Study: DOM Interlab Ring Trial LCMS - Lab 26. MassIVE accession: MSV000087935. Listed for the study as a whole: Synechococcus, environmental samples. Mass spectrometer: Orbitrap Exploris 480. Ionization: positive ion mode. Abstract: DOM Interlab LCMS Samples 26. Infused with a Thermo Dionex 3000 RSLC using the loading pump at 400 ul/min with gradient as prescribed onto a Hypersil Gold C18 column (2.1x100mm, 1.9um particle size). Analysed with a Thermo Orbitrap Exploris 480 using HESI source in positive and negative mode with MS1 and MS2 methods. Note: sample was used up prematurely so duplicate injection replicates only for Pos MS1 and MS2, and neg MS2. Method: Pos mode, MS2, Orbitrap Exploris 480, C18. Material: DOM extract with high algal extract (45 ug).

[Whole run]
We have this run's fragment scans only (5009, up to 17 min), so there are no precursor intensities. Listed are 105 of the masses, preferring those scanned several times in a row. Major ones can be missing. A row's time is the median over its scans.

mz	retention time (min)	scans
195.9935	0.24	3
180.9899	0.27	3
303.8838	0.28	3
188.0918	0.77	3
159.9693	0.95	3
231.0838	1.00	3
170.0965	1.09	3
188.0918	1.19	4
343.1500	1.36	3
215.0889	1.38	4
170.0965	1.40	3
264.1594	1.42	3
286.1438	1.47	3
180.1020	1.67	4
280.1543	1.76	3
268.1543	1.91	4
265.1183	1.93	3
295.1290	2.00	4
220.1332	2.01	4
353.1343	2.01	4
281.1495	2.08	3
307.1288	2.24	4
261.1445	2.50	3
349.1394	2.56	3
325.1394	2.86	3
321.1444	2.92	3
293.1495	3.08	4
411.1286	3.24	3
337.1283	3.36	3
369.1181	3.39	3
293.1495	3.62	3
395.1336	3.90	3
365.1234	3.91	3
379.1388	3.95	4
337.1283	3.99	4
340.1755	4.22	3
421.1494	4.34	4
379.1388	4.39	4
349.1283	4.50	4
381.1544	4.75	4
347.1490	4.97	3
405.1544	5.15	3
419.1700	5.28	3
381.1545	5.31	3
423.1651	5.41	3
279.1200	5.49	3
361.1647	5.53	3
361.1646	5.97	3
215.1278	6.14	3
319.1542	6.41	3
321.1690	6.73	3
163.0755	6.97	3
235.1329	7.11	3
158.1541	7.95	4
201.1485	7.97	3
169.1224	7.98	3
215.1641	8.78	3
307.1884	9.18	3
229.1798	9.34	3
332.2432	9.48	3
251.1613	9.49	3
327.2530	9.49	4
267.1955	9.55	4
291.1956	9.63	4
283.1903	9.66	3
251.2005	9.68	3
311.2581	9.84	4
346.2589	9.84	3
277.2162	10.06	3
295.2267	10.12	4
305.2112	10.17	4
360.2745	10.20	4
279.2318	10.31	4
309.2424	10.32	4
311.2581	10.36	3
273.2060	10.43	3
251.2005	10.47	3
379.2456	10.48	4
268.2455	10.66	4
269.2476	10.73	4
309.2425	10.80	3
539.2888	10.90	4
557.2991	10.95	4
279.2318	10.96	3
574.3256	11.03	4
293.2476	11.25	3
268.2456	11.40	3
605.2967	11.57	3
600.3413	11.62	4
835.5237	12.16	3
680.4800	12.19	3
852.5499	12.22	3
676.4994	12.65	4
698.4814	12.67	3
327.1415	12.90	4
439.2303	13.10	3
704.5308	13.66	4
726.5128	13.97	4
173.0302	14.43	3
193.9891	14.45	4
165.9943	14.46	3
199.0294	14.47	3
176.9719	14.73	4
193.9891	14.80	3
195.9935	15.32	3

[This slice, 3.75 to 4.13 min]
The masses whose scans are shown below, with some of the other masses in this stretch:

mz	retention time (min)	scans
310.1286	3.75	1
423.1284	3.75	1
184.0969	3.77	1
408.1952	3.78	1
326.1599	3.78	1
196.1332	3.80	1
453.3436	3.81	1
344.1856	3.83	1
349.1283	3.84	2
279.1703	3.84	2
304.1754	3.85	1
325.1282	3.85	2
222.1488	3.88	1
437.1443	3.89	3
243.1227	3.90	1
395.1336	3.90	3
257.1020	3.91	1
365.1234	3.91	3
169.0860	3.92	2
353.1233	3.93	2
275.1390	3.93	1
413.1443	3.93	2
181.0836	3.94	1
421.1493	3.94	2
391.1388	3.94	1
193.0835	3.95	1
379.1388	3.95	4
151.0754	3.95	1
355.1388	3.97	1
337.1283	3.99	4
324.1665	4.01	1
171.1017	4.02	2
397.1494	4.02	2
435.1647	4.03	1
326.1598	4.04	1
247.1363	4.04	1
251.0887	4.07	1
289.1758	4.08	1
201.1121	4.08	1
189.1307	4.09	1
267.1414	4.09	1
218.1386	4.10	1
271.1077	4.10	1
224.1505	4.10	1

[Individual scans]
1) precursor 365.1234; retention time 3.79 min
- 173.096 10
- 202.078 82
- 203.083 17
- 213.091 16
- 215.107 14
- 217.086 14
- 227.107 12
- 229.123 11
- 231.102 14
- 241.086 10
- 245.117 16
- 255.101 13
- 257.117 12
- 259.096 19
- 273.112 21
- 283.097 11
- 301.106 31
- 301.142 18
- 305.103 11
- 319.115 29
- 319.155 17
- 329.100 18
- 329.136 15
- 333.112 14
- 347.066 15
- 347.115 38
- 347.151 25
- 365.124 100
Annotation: Ion formula C18H21O8+; adduct and structure open.
Fragment ions:
173.096 = C12H13O+
213.091 = C14H13O2+
215.107 = C14H15O2+
217.086 = C13H13O3+
227.107 = C15H15O2+
229.123 = C15H17O2+
231.102 = C14H15O3+
241.086 = C15H13O3+
245.117 = C15H17O3+
255.101 = C16H15O3+
257.117 = C16H17O3+
259.096 = C15H15O4+
273.112 = C16H17O4+
283.097 = C17H15O4+
305.103 = C16H17O6+
365.124 = C18H21O8+ precursor

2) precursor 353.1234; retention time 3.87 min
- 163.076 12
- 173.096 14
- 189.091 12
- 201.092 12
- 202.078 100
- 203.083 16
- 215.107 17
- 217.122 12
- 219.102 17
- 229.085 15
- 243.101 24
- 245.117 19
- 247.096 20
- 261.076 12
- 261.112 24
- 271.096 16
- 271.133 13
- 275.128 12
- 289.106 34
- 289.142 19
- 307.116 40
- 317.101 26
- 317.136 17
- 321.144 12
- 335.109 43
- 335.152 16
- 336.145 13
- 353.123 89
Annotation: C17H21O8+; most likely C17H20O8 as [M+H]+. No structure assigned.
Fragment ions:
163.076 = C10H11O2+
173.096 = C12H13O+
189.091 = C12H13O2+
201.092 = C13H13O2+
215.107 = C14H15O2+
217.122 = C14H17O2+
219.102 = C13H15O3+
229.085 = C14H13O3+
243.101 = C15H15O3+
245.117 = C15H17O3+
247.096 = C14H15O4+
261.076 = C14H13O5+
261.112 = C15H17O4+
271.096 = C16H15O4+
275.128 = C16H19O4+
289.106 = C16H17O5+
317.101 = C17H17O6+
353.123 = C17H21O8+ precursor

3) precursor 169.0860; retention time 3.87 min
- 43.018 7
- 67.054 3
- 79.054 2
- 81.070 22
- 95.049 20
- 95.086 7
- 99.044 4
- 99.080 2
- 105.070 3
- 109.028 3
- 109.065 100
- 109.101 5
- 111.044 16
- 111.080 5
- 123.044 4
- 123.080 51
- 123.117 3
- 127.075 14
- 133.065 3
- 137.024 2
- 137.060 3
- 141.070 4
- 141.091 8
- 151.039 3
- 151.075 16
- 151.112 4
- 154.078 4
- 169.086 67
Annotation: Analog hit: 3-hydroxy-4,6-nonadienoic acid | CCC=CC=CC(O)CC(=O)O | [M+H-H2O]+ | delta +15.9949 | +O. That gives C9H13O3+. The link is tentative.
Fragment ions:
67.054 = C5H7+
79.054 = C6H7+
81.070 = C6H9+
95.049 = C6H7O+
99.044 = C5H7O2+
105.070 = C8H9+
109.065 = C7H9O+
111.044 = C6H7O2+
111.080 = C7H11O+
123.044 = C7H7O2+
127.075 = C7H11O2+
133.065 = C9H9O+
151.075 = C9H11O2+
169.086 = C9H13O3+ precursor

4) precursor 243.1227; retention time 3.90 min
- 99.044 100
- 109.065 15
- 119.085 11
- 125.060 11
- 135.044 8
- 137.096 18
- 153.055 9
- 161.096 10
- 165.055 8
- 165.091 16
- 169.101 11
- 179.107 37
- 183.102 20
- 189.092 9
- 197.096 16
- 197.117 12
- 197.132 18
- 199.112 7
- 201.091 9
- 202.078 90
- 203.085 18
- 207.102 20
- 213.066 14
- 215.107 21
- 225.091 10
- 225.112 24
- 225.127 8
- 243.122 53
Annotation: Ion formula probably C12H19O5+. This spectrum alone may not be enough to confirm it.
Fragment ions:
99.044 = C5H7O2+
109.065 = C7H9O+
119.085 = C9H11+
125.060 = C7H9O2+
137.096 = C9H13O+
153.055 = C8H9O3+
161.096 = C11H13O+
165.055 = C9H9O3+
165.091 = C10H13O2+
179.107 = C11H15O2+
183.102 = C10H15O3+
189.092 = C12H13O2+
197.117 = C11H17O3+
207.102 = C12H15O3+
225.112 = C12H17O4+
243.122 = C12H19O5+ precursor

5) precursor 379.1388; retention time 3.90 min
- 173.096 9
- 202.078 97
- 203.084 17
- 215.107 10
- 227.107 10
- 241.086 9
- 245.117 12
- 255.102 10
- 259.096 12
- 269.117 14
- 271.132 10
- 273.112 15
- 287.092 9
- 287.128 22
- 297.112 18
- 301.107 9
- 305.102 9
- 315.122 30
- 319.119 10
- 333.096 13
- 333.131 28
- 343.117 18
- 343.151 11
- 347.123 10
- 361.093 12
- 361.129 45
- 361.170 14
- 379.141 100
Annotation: Precursor loses H2O to 361.129, 2 H2O to 343.117, C2H6O to 333.096, CH2O2 + H2O to 315.122. Formula: undetermined. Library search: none.

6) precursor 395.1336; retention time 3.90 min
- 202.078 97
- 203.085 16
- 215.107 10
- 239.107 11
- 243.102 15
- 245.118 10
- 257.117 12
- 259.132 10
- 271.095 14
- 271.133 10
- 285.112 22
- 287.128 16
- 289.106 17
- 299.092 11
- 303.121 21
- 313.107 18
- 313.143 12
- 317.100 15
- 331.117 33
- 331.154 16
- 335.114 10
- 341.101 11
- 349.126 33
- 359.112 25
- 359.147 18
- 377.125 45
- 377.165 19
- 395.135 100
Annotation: C19H23O9+; most likely C19H22O9 as [M+H]+. No structure assigned.
Fragment ions:
215.107 = C14H15O2+
239.107 = C16H15O2+
243.102 = C15H15O3+
245.118 = C15H17O3+
257.117 = C16H17O3+
259.132 = C16H19O3+
271.133 = C17H19O3+
285.112 = C17H17O4+
287.128 = C17H19O4+
289.106 = C16H17O5+
299.092 = C17H15O5+
313.107 = C18H17O5+
331.117 = C18H19O6+
341.101 = C19H17O6+
359.112 = C19H19O7+
395.135 = C19H23O9+ precursor

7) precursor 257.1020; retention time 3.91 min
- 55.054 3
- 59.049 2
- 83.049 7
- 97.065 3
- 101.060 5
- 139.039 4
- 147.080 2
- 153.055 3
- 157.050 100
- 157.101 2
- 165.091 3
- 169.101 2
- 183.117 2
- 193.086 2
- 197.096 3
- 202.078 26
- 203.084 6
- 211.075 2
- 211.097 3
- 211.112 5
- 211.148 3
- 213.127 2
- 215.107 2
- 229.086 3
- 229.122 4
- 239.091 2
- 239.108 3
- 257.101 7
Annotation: C12H17O6+; most likely C12H16O6 as [M+H]+. No structure assigned.
Fragment ions:
83.049 = C5H7O+
101.060 = C5H9O2+
157.050 = C7H9O4+
257.101 = C12H17O6+ precursor
Candidates for C12H16O6 [M+H]+, with the chance of each:
CC(=O)OC1CC2C(=O)OC1C1OC(C)(C)OC21: 0.21
CC(=O)OC12CC(OC1=O)C1OC(C)(C)OC1C2: 0.07
CC(=O)OC1CC2OC(=O)C1C1OC(C)(C)OC21: 0.04
not listed: 0.68

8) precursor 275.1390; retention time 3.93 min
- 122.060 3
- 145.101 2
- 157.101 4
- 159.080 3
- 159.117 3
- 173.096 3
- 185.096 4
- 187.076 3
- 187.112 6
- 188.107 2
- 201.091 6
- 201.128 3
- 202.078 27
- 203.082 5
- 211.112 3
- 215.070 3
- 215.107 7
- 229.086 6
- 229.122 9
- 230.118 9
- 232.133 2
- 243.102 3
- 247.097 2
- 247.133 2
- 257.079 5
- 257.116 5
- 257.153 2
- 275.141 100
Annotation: Precursor loses CH3NO to 230.118. Small ions: 159.117 C12H15+, 157.101 C12H13+, 145.101 C11H13+, 122.060 C7H8NO+. Formula: undetermined. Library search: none.

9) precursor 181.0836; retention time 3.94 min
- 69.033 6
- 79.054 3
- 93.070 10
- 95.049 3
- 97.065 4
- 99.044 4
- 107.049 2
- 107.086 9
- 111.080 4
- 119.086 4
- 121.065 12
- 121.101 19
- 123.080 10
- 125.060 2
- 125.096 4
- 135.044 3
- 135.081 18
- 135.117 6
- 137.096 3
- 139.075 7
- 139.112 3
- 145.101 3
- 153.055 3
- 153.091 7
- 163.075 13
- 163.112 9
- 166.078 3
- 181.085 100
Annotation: Small ions: 139.075 C8H11O2+, 125.096 C8H13O+, 125.060 C7H9O2+, 111.080 C7H11O+, 107.049 C7H7O+, 99.044 C5H7O2+, 97.065 C6H9O+, 69.033 C4H5O+. Formula: undetermined. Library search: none.

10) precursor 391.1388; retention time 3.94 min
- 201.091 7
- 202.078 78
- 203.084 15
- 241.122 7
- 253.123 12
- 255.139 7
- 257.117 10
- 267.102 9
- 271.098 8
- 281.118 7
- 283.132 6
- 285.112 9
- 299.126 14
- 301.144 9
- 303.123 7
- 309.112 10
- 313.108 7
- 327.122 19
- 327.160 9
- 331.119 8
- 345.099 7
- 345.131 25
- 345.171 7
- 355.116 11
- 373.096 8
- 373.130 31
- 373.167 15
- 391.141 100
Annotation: Ion formula C20H23O8+; adduct and structure open.
Fragment ions:
201.091 = C13H13O2+
241.122 = C16H17O2+
253.123 = C17H17O2+
255.139 = C17H19O2+
257.117 = C16H17O3+
267.102 = C17H15O3+
281.118 = C18H17O3+
283.132 = C18H19O3+
285.112 = C17H17O4+
301.144 = C18H21O4+
303.123 = C17H19O5+
309.112 = C19H17O4+
327.122 = C19H19O5+
391.141 = C20H23O8+ precursor

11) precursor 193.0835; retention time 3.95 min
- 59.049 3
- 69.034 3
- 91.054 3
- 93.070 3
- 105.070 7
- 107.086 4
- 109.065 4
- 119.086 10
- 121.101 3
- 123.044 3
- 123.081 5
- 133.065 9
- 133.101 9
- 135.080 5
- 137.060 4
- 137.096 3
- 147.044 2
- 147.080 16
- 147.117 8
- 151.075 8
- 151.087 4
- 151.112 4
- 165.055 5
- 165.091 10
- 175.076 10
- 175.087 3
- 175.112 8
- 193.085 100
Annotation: C9H14NaO3+; most likely C9H14O3 as [M+Na]+. No structure assigned.

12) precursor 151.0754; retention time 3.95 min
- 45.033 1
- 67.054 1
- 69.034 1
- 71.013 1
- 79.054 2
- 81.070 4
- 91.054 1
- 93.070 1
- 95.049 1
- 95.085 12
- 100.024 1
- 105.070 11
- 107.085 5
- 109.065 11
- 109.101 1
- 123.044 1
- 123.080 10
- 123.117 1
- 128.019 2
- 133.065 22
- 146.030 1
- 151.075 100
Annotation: Ion formula C9H11O2+; adduct and structure open.
Fragment ions:
67.054 = C5H7+
79.054 = C6H7+
81.070 = C6H9+
91.054 = C7H7+
95.049 = C6H7O+
95.085 = C7H11+
105.070 = C8H9+
107.085 = C8H11+
109.065 = C7H9O+
123.044 = C7H7O2+
133.065 = C9H9O+
151.075 = C9H11O2+ precursor

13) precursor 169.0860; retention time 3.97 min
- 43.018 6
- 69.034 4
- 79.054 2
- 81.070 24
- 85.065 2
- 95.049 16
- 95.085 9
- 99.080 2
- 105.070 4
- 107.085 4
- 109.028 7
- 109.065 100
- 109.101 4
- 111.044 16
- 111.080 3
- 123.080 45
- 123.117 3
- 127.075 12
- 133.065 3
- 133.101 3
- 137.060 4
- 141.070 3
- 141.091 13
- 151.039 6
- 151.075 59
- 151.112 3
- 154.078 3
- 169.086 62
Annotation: Ion formula C9H13O3+; adduct and structure open.
Fragment ions:
43.018 = C2H3O+
69.034 = C4H5O+
81.070 = C6H9+
95.049 = C6H7O+
95.085 = C7H11+
105.070 = C8H9+
109.028 = C6H5O2+
109.065 = C7H9O+
111.044 = C6H7O2+
127.075 = C7H11O2+
137.060 = C8H9O2+
141.091 = C8H13O2+
151.075 = C9H11O2+
169.086 = C9H13O3+ precursor
Candidates for C9H12O3 [M+H]+, with the chance of each:
3-methyl-2-(3-oxobutyl)-2H-furan-5-one, CC(=O)CCC1OC(=O)C=C1C: 0.09
Epoxyoxophorone, CC1(C)CC(=O)C2OC2(C)C1=O: 0.04
2-(3-oxobutyl)cyclopentane-1,3-dione, CC(=O)CCC1C(=O)CCC1=O: 0.03
CC(=O)CCC1=C(C)COC1=O (in silico): 0.03
not listed: 0.81

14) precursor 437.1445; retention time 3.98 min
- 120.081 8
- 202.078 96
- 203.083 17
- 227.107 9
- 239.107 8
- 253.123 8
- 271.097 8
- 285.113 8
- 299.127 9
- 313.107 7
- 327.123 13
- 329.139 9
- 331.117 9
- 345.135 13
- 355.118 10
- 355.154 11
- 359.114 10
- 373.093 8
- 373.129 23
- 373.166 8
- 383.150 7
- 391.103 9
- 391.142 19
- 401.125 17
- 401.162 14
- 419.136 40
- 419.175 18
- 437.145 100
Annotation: Ion formula probably C21H25O10+.

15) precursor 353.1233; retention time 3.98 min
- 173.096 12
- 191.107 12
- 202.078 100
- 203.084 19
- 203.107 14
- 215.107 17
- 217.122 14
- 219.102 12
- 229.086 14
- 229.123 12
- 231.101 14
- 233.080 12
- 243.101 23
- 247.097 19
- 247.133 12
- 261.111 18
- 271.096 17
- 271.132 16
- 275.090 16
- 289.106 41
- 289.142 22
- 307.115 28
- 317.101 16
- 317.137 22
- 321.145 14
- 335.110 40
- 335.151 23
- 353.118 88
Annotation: Precursor loses CH2O2 + H2O to 289.106. Formula: undetermined. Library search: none.

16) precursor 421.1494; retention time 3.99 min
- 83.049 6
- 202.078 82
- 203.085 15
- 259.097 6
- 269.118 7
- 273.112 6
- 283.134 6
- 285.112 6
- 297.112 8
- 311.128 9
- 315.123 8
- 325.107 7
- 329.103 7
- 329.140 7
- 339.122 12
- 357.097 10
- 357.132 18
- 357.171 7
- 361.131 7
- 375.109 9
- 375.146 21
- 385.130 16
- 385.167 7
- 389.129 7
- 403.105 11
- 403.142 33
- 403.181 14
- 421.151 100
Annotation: C21H25O9+; most likely C21H24O9 as [M+H]+. No structure assigned.
Fragment ions:
83.049 = C5H7O+
259.097 = C15H15O4+
269.118 = C17H17O3+
273.112 = C16H17O4+
285.112 = C17H17O4+
297.112 = C18H17O4+
311.128 = C19H19O4+
315.123 = C18H19O5+
325.107 = C19H17O5+
329.103 = C18H17O6+
339.122 = C20H19O5+
357.097 = C19H17O7+
421.151 = C21H25O9+ precursor

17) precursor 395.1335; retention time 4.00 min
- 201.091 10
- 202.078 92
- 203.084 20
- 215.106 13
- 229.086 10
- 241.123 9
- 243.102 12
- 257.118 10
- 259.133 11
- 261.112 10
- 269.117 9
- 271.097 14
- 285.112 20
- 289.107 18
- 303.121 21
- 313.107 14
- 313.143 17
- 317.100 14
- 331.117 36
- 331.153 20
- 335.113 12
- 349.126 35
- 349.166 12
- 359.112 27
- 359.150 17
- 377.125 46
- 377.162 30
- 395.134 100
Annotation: C19H23O9+; most likely C19H22O9 as [M+H]+. No structure assigned.
Fragment ions:
201.091 = C13H13O2+
215.106 = C14H15O2+
229.086 = C14H13O3+
241.123 = C16H17O2+
243.102 = C15H15O3+
257.118 = C16H17O3+
259.133 = C16H19O3+
261.112 = C15H17O4+
269.117 = C17H17O3+
271.097 = C16H15O4+
285.112 = C17H17O4+
289.107 = C16H17O5+
313.107 = C18H17O5+
331.117 = C18H19O6+
335.113 = C17H19O7+
359.112 = C19H19O7+
395.134 = C19H23O9+ precursor

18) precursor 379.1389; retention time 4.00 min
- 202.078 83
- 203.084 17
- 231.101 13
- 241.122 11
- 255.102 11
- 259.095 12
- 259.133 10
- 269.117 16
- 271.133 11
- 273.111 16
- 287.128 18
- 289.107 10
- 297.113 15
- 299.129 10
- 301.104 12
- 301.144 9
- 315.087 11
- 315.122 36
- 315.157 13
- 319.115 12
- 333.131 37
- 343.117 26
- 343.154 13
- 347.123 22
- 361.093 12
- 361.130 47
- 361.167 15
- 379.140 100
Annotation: C19H23O8+; most likely C19H22O8 as [M+H]+. No structure assigned.
Fragment ions:
231.101 = C14H15O3+
241.122 = C16H17O2+
255.102 = C16H15O3+
259.133 = C16H19O3+
269.117 = C17H17O3+
271.133 = C17H19O3+
273.111 = C16H17O4+
287.128 = C17H19O4+
289.107 = C16H17O5+
297.113 = C18H17O4+
299.129 = C18H19O4+
301.144 = C18H21O4+
315.087 = C17H15O6+
315.122 = C18H19O5+
343.117 = C19H19O6+
379.140 = C19H23O8+ precursor

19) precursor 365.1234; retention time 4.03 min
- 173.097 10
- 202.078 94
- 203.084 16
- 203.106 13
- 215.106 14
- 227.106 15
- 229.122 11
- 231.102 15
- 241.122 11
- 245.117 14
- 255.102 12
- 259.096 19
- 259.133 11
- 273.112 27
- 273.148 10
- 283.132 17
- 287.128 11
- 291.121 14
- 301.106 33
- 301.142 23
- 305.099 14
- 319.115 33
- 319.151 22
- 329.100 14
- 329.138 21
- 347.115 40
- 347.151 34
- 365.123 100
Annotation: Ion formula C18H21O8+; adduct and structure open.
Fragment ions:
173.097 = C12H13O+
203.106 = C13H15O2+
215.106 = C14H15O2+
227.106 = C15H15O2+
229.122 = C15H17O2+
231.102 = C14H15O3+
241.122 = C16H17O2+
245.117 = C15H17O3+
255.102 = C16H15O3+
259.096 = C15H15O4+
259.133 = C16H19O3+
273.112 = C16H17O4+
287.128 = C17H19O4+
365.123 = C18H21O8+ precursor

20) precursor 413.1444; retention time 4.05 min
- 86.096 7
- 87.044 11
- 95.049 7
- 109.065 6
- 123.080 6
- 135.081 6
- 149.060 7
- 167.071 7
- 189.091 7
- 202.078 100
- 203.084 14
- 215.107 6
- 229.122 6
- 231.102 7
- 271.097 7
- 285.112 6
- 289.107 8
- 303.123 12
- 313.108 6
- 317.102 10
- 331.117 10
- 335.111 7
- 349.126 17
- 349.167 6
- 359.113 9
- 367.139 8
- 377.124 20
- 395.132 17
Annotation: C19H25O10+; most likely C19H24O10 as [M+H]+. No structure assigned.
Fragment ions:
87.044 = C4H7O2+
95.049 = C6H7O+
109.065 = C7H9O+
135.081 = C9H11O+
149.060 = C9H9O2+
167.071 = C9H11O3+
189.091 = C12H13O2+
215.107 = C14H15O2+
229.122 = C15H17O2+
231.102 = C14H15O3+
271.097 = C16H15O4+
285.112 = C17H17O4+
289.107 = C16H17O5+
303.123 = C17H19O5+
313.108 = C18H17O5+
317.102 = C17H17O6+
331.117 = C18H19O6+
359.113 = C19H19O7+
367.139 = C18H23O8+
377.124 = C19H21O8+

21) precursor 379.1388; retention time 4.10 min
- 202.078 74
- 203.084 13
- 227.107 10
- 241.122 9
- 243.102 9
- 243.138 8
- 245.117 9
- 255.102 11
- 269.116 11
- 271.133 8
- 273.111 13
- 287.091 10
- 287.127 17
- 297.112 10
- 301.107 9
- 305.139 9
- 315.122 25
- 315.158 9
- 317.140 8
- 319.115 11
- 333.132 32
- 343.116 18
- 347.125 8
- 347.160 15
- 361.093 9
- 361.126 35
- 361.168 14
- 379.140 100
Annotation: C19H23O8+; most likely C19H22O8 as [M+H]+. No structure assigned.
Fragment ions:
227.107 = C15H15O2+
241.122 = C16H17O2+
243.102 = C15H15O3+
243.138 = C16H19O2+
245.117 = C15H17O3+
255.102 = C16H15O3+
269.116 = C17H17O3+
271.133 = C17H19O3+
287.091 = C16H15O5+
287.127 = C17H19O4+
297.112 = C18H17O4+
301.107 = C17H17O5+
305.139 = C17H21O5+
315.122 = C18H19O5+
379.140 = C19H23O8+ precursor

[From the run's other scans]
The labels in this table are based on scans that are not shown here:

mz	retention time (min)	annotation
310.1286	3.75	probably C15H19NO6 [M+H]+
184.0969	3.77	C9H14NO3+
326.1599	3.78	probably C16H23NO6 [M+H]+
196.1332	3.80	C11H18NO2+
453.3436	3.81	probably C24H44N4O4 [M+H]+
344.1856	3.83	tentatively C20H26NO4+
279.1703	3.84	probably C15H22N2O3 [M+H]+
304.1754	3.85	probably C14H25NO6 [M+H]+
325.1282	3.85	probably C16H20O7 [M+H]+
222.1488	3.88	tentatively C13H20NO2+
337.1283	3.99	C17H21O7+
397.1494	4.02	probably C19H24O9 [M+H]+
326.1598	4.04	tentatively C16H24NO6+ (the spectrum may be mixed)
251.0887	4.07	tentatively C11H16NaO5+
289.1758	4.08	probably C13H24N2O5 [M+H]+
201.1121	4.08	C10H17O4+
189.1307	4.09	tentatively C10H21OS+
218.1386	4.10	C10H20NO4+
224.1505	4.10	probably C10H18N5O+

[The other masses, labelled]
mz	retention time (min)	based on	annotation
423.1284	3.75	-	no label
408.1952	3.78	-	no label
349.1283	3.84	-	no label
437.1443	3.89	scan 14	tentatively C21H25O10+
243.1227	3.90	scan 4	tentatively C12H19O5+
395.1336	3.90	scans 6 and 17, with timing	probably [M+H-H2O]+ of the molecule that gives 413.1443 (C19H24O10)
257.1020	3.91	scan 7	probably C12H16O6 [M+H]+
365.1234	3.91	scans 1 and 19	C18H21O8+
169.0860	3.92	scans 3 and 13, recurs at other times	C9H13O3+ (perhaps background, or a peak's tail)
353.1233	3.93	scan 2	probably C17H20O8 [M+H]+
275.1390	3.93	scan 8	no label
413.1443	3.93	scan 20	probably C19H24O10 [M+H]+
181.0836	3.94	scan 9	no label
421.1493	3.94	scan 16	probably C21H24O9 [M+H]+
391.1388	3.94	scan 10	C20H23O8+
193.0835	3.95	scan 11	probably C9H14O3 [M+Na]+
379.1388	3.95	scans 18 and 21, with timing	probably [M+H-H2O]+ of the molecule that gives 397.1494 (C19H24O9)
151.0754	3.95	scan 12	C9H11O2+
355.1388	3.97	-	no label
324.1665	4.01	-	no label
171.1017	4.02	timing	probably [M+H]+ of the molecule that gives 193.0835 (C9H14O3)
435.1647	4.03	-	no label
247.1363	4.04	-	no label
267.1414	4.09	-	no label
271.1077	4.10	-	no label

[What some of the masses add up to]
- At 3.93 min, 2 masses probably come from one molecule, C19H24O10: 413.1443 [M+H]+ and 395.1336 [M+H-H2O]+.
- At 3.95 min, 2 masses probably come from one molecule, C9H14O3: 193.0835 [M+Na]+ and 171.1017 [M+H]+.
- At 4.02 min, 2 masses probably come from one molecule, C19H24O9: 397.1494 [M+H]+ and 379.1388 [M+H-H2O]+.